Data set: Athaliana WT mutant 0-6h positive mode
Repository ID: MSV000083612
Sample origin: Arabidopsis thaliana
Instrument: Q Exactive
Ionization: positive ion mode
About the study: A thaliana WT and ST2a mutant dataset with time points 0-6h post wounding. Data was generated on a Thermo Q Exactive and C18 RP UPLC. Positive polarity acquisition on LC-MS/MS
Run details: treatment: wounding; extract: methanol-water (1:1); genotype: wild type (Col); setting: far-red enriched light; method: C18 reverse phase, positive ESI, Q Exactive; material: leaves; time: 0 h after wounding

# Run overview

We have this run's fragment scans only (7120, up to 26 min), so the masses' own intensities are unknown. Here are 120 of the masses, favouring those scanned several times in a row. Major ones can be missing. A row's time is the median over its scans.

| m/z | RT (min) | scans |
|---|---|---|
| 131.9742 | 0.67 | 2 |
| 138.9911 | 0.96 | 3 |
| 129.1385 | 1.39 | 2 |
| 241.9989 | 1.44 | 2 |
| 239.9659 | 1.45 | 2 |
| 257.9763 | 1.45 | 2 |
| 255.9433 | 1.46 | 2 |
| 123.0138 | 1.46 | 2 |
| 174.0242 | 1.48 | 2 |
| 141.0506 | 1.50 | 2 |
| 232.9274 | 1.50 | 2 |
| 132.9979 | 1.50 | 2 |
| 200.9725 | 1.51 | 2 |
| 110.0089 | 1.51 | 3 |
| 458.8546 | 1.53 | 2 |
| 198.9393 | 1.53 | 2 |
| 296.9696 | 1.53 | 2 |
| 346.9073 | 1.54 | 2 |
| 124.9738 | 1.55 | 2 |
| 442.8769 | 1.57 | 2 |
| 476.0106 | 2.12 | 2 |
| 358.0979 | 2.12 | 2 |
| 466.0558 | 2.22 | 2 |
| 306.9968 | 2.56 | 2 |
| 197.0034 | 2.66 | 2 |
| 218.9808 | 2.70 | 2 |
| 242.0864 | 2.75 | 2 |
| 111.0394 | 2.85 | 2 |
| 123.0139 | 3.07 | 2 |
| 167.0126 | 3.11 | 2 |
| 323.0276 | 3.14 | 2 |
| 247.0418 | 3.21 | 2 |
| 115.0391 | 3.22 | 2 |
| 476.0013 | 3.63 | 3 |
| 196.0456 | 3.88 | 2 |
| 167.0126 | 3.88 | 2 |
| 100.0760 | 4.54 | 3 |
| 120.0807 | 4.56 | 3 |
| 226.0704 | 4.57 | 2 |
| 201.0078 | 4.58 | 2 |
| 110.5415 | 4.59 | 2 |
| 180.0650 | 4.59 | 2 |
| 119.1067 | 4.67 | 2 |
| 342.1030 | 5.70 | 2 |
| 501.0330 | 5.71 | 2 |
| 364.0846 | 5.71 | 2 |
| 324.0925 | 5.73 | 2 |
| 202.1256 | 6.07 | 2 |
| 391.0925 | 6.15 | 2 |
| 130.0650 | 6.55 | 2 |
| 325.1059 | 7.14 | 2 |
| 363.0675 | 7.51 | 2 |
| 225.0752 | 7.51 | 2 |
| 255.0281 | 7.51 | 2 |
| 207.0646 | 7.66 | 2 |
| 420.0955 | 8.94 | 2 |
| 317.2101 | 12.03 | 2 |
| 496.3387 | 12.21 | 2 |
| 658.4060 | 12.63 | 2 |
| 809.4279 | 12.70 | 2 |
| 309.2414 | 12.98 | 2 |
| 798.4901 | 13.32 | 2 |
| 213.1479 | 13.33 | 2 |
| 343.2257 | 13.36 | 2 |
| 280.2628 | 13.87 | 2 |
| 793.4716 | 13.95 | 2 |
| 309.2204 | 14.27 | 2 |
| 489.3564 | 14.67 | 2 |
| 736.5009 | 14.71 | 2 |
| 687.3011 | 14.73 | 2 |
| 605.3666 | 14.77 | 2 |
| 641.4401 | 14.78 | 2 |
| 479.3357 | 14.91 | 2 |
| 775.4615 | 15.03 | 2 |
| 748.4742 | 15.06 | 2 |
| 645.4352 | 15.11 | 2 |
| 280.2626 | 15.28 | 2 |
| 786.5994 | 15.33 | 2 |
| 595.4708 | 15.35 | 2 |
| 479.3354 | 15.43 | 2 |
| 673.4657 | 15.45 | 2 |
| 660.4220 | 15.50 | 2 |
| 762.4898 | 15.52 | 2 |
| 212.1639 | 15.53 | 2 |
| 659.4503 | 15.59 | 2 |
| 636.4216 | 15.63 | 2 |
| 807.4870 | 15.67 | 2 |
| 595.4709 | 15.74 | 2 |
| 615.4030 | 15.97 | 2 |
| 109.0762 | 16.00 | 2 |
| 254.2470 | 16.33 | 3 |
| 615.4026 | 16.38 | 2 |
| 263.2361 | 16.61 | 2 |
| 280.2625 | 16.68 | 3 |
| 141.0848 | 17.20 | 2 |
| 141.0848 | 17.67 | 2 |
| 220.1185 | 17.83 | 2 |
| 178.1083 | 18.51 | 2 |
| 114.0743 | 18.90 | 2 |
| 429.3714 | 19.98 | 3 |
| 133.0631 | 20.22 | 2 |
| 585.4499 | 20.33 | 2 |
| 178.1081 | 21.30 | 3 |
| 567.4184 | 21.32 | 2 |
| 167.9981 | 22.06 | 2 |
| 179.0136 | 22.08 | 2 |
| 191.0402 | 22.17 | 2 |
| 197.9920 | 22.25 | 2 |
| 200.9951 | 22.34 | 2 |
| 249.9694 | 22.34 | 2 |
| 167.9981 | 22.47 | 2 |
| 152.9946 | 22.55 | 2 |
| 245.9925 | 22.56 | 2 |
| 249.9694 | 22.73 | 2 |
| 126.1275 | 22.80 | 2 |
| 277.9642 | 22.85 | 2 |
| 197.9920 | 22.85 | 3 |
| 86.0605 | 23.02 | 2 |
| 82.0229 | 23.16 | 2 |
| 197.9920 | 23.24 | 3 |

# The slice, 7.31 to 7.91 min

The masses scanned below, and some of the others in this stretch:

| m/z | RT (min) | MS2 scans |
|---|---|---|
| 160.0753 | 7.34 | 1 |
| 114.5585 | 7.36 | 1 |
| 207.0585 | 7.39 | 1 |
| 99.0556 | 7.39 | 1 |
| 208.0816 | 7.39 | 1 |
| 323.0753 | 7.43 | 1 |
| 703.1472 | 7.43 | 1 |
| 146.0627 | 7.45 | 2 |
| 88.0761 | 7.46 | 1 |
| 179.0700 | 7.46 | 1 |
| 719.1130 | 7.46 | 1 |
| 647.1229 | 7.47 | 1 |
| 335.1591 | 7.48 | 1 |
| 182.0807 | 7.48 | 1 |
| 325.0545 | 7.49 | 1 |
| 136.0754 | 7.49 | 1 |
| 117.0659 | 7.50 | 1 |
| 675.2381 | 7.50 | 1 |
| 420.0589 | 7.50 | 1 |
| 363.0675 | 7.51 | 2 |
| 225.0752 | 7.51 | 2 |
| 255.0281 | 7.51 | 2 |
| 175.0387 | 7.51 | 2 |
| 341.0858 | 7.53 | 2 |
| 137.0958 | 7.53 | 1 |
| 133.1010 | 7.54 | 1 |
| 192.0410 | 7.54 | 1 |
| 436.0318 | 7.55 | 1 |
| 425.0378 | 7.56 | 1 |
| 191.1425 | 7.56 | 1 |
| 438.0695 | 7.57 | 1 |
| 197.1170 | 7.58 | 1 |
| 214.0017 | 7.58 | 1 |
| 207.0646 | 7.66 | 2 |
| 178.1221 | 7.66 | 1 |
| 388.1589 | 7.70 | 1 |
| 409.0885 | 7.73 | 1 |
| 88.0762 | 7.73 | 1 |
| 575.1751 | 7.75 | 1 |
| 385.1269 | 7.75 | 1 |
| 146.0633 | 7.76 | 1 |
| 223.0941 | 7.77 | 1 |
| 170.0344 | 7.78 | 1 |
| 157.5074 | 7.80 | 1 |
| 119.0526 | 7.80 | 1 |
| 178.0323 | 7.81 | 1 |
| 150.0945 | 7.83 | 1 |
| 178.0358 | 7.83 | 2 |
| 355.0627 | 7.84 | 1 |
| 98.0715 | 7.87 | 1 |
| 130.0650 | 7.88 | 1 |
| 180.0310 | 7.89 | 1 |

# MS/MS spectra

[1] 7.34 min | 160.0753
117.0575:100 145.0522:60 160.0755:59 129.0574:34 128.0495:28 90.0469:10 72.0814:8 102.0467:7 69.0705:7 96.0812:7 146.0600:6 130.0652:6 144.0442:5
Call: Composition C10H10NO+; not identified further.
Fragment ions:
90.0469: C7H6+•
117.0575: C8H7N+•
128.0495: C9H6N+
129.0574: C9H7N+•
130.0652: C9H8N+
144.0442: C9H6NO+
145.0522: C9H7NO+•
146.0600: C9H8NO+
160.0755: precursor

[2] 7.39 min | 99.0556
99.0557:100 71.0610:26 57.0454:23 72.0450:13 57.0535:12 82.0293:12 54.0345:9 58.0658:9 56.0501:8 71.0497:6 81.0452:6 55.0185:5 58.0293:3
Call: Composition C4H7N2O+; not identified further.
Fragment ions:
54.0345: C3H4N+
55.0185: C3H3O+
56.0501: C3H6N+
57.0454: C2H5N2+
58.0293: C2H4NO+
71.0610: C3H7N2+
72.0450: C3H6NO+
81.0452: C4H5N2+
82.0293: C4H4NO+
99.0557: precursor

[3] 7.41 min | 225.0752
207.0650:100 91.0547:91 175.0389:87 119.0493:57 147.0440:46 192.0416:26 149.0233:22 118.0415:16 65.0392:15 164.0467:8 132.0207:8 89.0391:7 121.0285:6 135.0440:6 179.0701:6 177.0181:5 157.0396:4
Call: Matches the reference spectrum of Sinapic acid. Formula C11H12O5, ion [M+H]+, structure COc1cc(C=CC(=O)O)cc(OC)c1O.
Fragment ions:
65.0392: C5H5+
89.0391: C7H5+
91.0547: C7H7+ benzyl/tropylium
118.0415: C8H6O+•
119.0493: C8H7O+
121.0285: C7H5O2+
135.0440: C8H7O2+
147.0440: C9H7O2+ coumaroyl acylium
149.0233: C8H5O3+
175.0389: C10H7O3+
177.0181: C9H5O4+
179.0701: C10H11O3+
192.0416: C10H8O4+•
207.0650: C11H11O4+

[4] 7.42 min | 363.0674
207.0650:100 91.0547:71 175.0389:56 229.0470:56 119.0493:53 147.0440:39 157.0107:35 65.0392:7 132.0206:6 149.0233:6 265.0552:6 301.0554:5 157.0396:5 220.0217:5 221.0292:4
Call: Likely Sinapoyl malate, COc1cc(C=CC(=O)OC(CC(=O)O)C(=O)O)cc(OC)c1O (C15H16O9, [M+Na]+).
Fragment ions:
65.0392: C5H5+
91.0547: C7H7+ benzyl/tropylium
119.0493: C8H7O+
147.0440: C9H7O2+ coumaroyl acylium
149.0233: C8H5O3+
157.0107: C4H6NaO5+
175.0389: C10H7O3+
207.0650: C11H11O4+
221.0292: C7H9O8+
229.0470: C11H10NaO4+
265.0552: C9H13O9+
301.0554: C12H13O9+
Chance of each structure for C15H16O9 [M+Na]+:
Sinapoyl malate, COc1cc(C=CC(=O)OC(CC(=O)O)C(=O)O)cc(OC)c1O, p=0.71
something else, p=0.29

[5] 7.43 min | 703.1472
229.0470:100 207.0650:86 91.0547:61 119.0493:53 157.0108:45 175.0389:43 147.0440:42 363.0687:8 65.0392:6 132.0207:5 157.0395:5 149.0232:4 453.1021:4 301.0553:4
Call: Elutes with scan 4, and the two masses fit one molecule, C15H16O9, as [M+Na]+ there and [2M+Na]+ here. So this ion is probably C30H32NaO18+.
Fragment ions:
65.0392: C5H5+
91.0547: C7H7+
119.0493: C8H7O+
147.0440: C9H7O2+
149.0232: C8H5O3+
157.0108: C4H6NaO5+
175.0389: C10H7O3+
207.0650: C11H11O4+
229.0470: C11H10NaO4+
301.0553: C12H13O9+
363.0687: C15H16NaO9+
453.1021: C18H22NaO12+

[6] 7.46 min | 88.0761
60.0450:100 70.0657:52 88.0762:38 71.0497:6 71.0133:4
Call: Likely formula C4H9NO ([M+H]+, ion C4H10NO+).
Fragment ions:
60.0450: C2H6NO+
70.0657: C4H8N+
71.0497: C4H7O+
88.0762: precursor
Chance of each structure for C4H9NO [M+H]+:
N-ethylacetamide, CCNC(C)=O, p=0.41
3-methylazetidin-2-ol, CC1CNC1O, p=0.06
1-methylazetidin-2-ol, CN1CCC1O, p=0.06
2-methylazetidin-2-ol, CC1(O)CCN1, p=0.04
something else, p=0.43

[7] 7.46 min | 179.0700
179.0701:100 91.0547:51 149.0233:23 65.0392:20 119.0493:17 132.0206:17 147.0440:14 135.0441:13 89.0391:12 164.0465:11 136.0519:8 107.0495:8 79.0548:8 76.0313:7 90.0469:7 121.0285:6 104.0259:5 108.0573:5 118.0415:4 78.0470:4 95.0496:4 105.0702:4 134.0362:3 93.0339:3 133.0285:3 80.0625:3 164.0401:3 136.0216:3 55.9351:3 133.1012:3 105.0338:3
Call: Level 3: related to the [M+H]+ ion of Citropten, COc1cc(OC)c2ccc(=O)oc2c1, with -CO (-27.9949 Da). Likely C10H10O3, observed as [M+H]+. The formula is firmer than the structure.
Fragment ions:
65.0392: C5H5+
79.0548: C6H7+
89.0391: C7H5+
90.0469: C7H6+•
91.0547: C7H7+
93.0339: C6H5O+
95.0496: C6H7O+
105.0338: C7H5O+
105.0702: C8H9+
107.0495: C7H7O+
119.0493: C8H7O+
121.0285: C7H5O2+
133.0285: C8H5O2+
135.0441: C8H7O2+
136.0519: C8H8O2+•
147.0440: C9H7O2+
149.0233: C8H5O3+
164.0465: C9H8O3+•
179.0701: precursor

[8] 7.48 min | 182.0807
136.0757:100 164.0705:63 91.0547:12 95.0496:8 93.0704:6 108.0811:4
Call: Composition C9H12NO3+; not identified further.
Fragment ions:
91.0547: C7H7+
93.0704: C7H9+
95.0496: C6H7O+
108.0811: C7H10N+
136.0757: C8H10NO+
164.0705: C9H10NO2+

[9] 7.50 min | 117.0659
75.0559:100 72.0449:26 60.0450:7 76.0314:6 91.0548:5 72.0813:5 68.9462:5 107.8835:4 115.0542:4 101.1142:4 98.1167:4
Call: Likely formula C4H8N2O2 ([M+H]+, ion C4H9N2O2+).
Fragment ions:
60.0450: C2H6NO+
72.0449: C3H6NO+
75.0559: C2H7N2O+
Chance of each structure for C4H8N2O2 [M+H]+:
N-Acetylglycinamide, CC(=O)NCC(N)=O, p=0.14
CC(=O)NNC(C)=O, p=0.13
something else, p=0.73

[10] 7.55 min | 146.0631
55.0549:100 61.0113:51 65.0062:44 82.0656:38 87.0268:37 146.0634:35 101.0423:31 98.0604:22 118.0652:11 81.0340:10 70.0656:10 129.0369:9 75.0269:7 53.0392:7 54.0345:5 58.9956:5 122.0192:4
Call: Composition C6H12NOS+; not identified further.
Fragment ions:
53.0392: C4H5+
54.0345: C3H4N+
55.0549: C4H7+
58.9956: C2H3S+
61.0113: C2H5S+
65.0062: CH5OS+
70.0656: C4H8N+
75.0269: C3H7S+
81.0340: C5H5O+
82.0656: C5H8N+
87.0268: C4H7S+
98.0604: C5H8NO+
101.0423: C5H9S+
129.0369: C6H9OS+
146.0634: precursor

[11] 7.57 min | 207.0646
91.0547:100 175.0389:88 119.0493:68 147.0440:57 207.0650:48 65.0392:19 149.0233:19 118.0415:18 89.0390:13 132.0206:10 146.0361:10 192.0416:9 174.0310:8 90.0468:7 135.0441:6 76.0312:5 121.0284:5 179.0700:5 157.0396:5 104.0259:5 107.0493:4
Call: Composition C11H11O4+; not identified further.
Fragment ions:
65.0392: C5H5+
89.0390: C7H5+
91.0547: C7H7+
107.0493: C7H7O+
118.0415: C8H6O+•
119.0493: C8H7O+
121.0284: C7H5O2+
135.0441: C8H7O2+
147.0440: C9H7O2+
149.0233: C8H5O3+
175.0389: C10H7O3+
179.0700: C10H11O3+
207.0650: precursor

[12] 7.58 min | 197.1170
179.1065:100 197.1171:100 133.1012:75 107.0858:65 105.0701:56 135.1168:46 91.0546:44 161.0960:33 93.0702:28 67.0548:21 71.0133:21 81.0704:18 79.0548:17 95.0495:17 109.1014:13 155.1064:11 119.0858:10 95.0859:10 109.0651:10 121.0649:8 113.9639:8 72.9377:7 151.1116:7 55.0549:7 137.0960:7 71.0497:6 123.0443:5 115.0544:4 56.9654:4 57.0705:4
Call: Tentative: Loliolide (C11H16O3, [M+H]+), CC12CC(O)CC(C)(C)C1=CC(=O)O2, or a close isomer.
Fragment ions:
79.0548: C6H7+
81.0704: C6H9+
91.0546: C7H7+
93.0702: C7H9+
95.0495: C6H7O+
95.0859: C7H11+
105.0701: C8H9+
107.0858: C8H11+
109.0651: C7H9O+
109.1014: C8H13+
119.0858: C9H11+
121.0649: C8H9O+
123.0443: C7H7O2+
133.1012: C10H13+
135.1168: C10H15+
137.0960: C9H13O+
151.1116: C10H15O+
161.0960: C11H13O+
179.1065: C11H15O2+
197.1171: precursor

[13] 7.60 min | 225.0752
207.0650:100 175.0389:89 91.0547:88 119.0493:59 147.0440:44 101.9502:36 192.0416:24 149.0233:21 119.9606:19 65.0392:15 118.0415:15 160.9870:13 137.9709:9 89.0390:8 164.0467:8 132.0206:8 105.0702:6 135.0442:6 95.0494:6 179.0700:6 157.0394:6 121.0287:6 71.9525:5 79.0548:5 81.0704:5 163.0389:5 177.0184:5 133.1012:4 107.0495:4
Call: Putatively Sinapic acid (C11H12O5, [M+H]+): COc1cc(C=CC(=O)O)cc(OC)c1O.
Fragment ions:
65.0392: C5H5+
79.0548: C6H7+
89.0390: C7H5+
91.0547: C7H7+ benzyl/tropylium
95.0494: C6H7O+
107.0495: C7H7O+
118.0415: C8H6O+•
119.0493: C8H7O+
121.0287: C7H5O2+
135.0442: C8H7O2+
147.0440: C9H7O2+ coumaroyl acylium
149.0233: C8H5O3+
163.0389: C9H7O3+ caffeoyl acylium
175.0389: C10H7O3+
177.0184: C9H5O4+
179.0700: C10H11O3+
192.0416: C10H8O4+•
207.0650: C11H11O4+

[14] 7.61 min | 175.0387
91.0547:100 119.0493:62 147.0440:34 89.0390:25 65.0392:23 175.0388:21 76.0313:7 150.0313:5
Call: Composition C10H7O3+; not identified further. May be an in-source fragment.
Fragment ions:
89.0390: C7H5+
91.0547: C7H7+
119.0493: C8H7O+
147.0440: C9H7O2+
175.0388: precursor

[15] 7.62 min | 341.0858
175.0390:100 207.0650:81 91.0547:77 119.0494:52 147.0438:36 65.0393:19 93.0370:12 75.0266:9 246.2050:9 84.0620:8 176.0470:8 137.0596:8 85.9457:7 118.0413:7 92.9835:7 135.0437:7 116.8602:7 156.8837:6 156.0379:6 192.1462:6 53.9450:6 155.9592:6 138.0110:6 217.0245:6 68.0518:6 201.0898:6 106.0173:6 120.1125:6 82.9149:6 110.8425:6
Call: This mass peaks at the same time as that of scan 4, and the two masses fit one molecule, C15H16O9, as [M+Na]+ there and [M+H]+ here. [M+H]+ of C15H16O9. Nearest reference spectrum Sinapoyl malate, O(C(=O)C=Cc1cc(OC)c(O)c(OC)c1)C(CC(=O)O)C(=O)O; the fit is partial, so an isomer is as likely.
Fragment ions:
65.0393: C5H5+
91.0547: C7H7+
119.0494: C8H7O+
135.0437: C8H7O2+
147.0438: C9H7O2+
175.0390: C10H7O3+
207.0650: C11H11O4+

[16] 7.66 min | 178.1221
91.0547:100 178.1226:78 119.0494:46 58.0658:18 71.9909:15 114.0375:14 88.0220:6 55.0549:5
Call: Composition C11H16NO+; not identified further.
Fragment ions:
55.0549: C4H7+
58.0658: C3H8N+
91.0547: C7H7+
119.0494: C8H7O+
178.1226: precursor
Chance of each structure for C11H16NO [M]+:
trimethyl-(2-oxo-1-phenylethyl)azanium, C[N+](C)(C)C(C=O)c1ccccc1, p=0.09
(4-formylphenyl)methyl-trimethylazanium, C[N+](C)(C)Cc1ccc(C=O)cc1, p=0.09
trimethyl(phenacyl)azanium, C[N+](C)(C)CC(=O)c1ccccc1, p=0.07
something else, p=0.75

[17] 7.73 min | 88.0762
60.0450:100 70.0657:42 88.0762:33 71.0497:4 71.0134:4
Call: Likely formula C4H9NO ([M+H]+, ion C4H10NO+).
Fragment ions:
60.0450: C2H6NO+
70.0657: C4H8N+
71.0497: C4H7O+
88.0762: precursor
Chance of each structure for C4H9NO [M+H]+:
N-ethylacetamide, CCNC(C)=O, p=0.40
3-methylazetidin-2-ol, CC1CNC1O, p=0.06
1-methylazetidin-2-ol, CN1CCC1O, p=0.06
2-methylazetidin-2-ol, CC1(O)CCN1, p=0.04
something else, p=0.44

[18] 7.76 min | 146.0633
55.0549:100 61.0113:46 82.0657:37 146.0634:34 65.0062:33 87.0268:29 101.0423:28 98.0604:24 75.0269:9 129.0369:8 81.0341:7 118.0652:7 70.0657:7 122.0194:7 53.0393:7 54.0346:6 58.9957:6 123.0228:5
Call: Composition C6H12NOS+; not identified further.
Fragment ions:
53.0393: C4H5+
54.0346: C3H4N+
55.0549: C4H7+
58.9957: C2H3S+
61.0113: C2H5S+
65.0062: CH5OS+
70.0657: C4H8N+
75.0269: C3H7S+
81.0341: C5H5O+
82.0657: C5H8N+
87.0268: C4H7S+
98.0604: C5H8NO+
101.0423: C5H9S+
129.0369: C6H9OS+
146.0634: precursor

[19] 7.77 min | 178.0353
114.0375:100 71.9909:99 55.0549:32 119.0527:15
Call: Neutral formula C6H11NOS2 ([M+H]+); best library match sulforaphane, SMILES CS(=O)CCCCN=C=S.
Fragment ions:
55.0549: C4H7+
71.9909: C2H2NS+
114.0375: C5H8NS+
119.0527: C5H11OS+

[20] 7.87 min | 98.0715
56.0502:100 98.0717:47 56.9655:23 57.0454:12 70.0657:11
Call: Likely formula C4H7N3 ([M+H]+, ion C4H8N3+).
Fragment ions:
56.0502: C3H6N+
57.0454: C2H5N2+
98.0717: precursor

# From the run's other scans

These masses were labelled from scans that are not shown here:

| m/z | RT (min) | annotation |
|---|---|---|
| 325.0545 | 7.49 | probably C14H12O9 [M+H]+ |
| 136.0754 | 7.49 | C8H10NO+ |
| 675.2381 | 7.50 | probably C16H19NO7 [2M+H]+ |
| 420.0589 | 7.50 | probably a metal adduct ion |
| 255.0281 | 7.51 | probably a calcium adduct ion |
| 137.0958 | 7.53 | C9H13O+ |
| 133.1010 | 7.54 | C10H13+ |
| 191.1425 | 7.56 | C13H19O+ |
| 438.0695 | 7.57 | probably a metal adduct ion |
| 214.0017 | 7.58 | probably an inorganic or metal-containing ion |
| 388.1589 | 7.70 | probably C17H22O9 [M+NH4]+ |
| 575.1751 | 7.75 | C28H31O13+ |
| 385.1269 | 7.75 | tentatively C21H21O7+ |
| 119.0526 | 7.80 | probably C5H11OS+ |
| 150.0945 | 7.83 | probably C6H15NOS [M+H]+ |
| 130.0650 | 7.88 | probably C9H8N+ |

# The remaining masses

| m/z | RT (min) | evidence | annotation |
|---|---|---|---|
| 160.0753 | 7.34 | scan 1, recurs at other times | C10H10NO+ (perhaps background, or a peak's tail) |
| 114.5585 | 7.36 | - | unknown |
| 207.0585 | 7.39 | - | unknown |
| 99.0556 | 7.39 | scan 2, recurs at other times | C4H7N2O+ (perhaps background, or a peak's tail) |
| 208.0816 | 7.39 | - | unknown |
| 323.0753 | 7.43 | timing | probably [M+H-H2O]+ of the molecule that gives 363.0675 (likely Sinapoyl malate) |
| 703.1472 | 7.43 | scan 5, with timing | probably [2M+Na]+ of the molecule that gives 363.0675 (likely Sinapoyl malate) |
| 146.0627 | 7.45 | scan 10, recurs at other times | C6H12NOS+ (perhaps background, or a peak's tail) |
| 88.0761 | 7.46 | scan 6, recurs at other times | probably C4H9NO [M+H]+ (perhaps background, or a peak's tail) |
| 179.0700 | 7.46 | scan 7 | probably C10H10O3 [M+H]+ |
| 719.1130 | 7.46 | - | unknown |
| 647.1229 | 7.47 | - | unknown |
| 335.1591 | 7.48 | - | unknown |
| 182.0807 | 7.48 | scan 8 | C9H12NO3+ |
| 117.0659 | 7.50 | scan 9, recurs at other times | probably C4H8N2O2 [M+H]+ (perhaps background, or a peak's tail) |
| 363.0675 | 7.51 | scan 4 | likely Sinapoyl malate, C15H16O9 [M+Na]+ |
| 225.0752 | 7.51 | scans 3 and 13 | putatively Sinapic acid, C11H12O5 [M+H]+ |
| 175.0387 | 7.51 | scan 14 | C10H7O3+ |
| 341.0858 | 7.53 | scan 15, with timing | probably [M+H]+ of the molecule that gives 363.0675 (likely Sinapoyl malate) |
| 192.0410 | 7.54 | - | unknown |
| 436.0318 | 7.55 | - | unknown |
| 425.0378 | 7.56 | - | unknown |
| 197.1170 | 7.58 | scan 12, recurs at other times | tentatively Loliolide or an isomer, C11H16O3 [M+H]+ (perhaps background, or a peak's tail) |
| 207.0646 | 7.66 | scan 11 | C11H11O4+ |
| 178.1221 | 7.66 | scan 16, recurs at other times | C11H16NO+ (perhaps background, or a peak's tail) |
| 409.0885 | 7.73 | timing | probably [M+K]+ of the molecule that gives 388.1589 (C17H22O9) |
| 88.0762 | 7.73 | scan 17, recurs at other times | probably C4H9NO [M+H]+ (perhaps background, or a peak's tail) |
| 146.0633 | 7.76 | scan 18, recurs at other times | C6H12NOS+ (perhaps background, or a peak's tail) |
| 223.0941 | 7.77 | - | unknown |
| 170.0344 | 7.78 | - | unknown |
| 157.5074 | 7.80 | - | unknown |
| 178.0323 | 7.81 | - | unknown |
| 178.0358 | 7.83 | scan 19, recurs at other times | putatively sulforaphane, C6H11NOS2 [M+H]+ (perhaps background, or a peak's tail) |
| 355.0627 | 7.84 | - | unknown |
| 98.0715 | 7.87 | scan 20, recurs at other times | probably C4H7N3 [M+H]+ (perhaps background, or a peak's tail) |
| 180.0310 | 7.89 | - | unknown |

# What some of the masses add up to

- At 7.51 min, 4 masses probably come from one molecule, likely Sinapoyl malate (C15H16O9): 363.0675 [M+Na]+, 341.0858 [M+H]+, 323.0753 [M+H-H2O]+ and 703.1472 [2M+Na]+.
- At 7.70 min, 2 masses probably come from one molecule, C17H22O9: 388.1589 [M+NH4]+ and 409.0885 [M+K]+.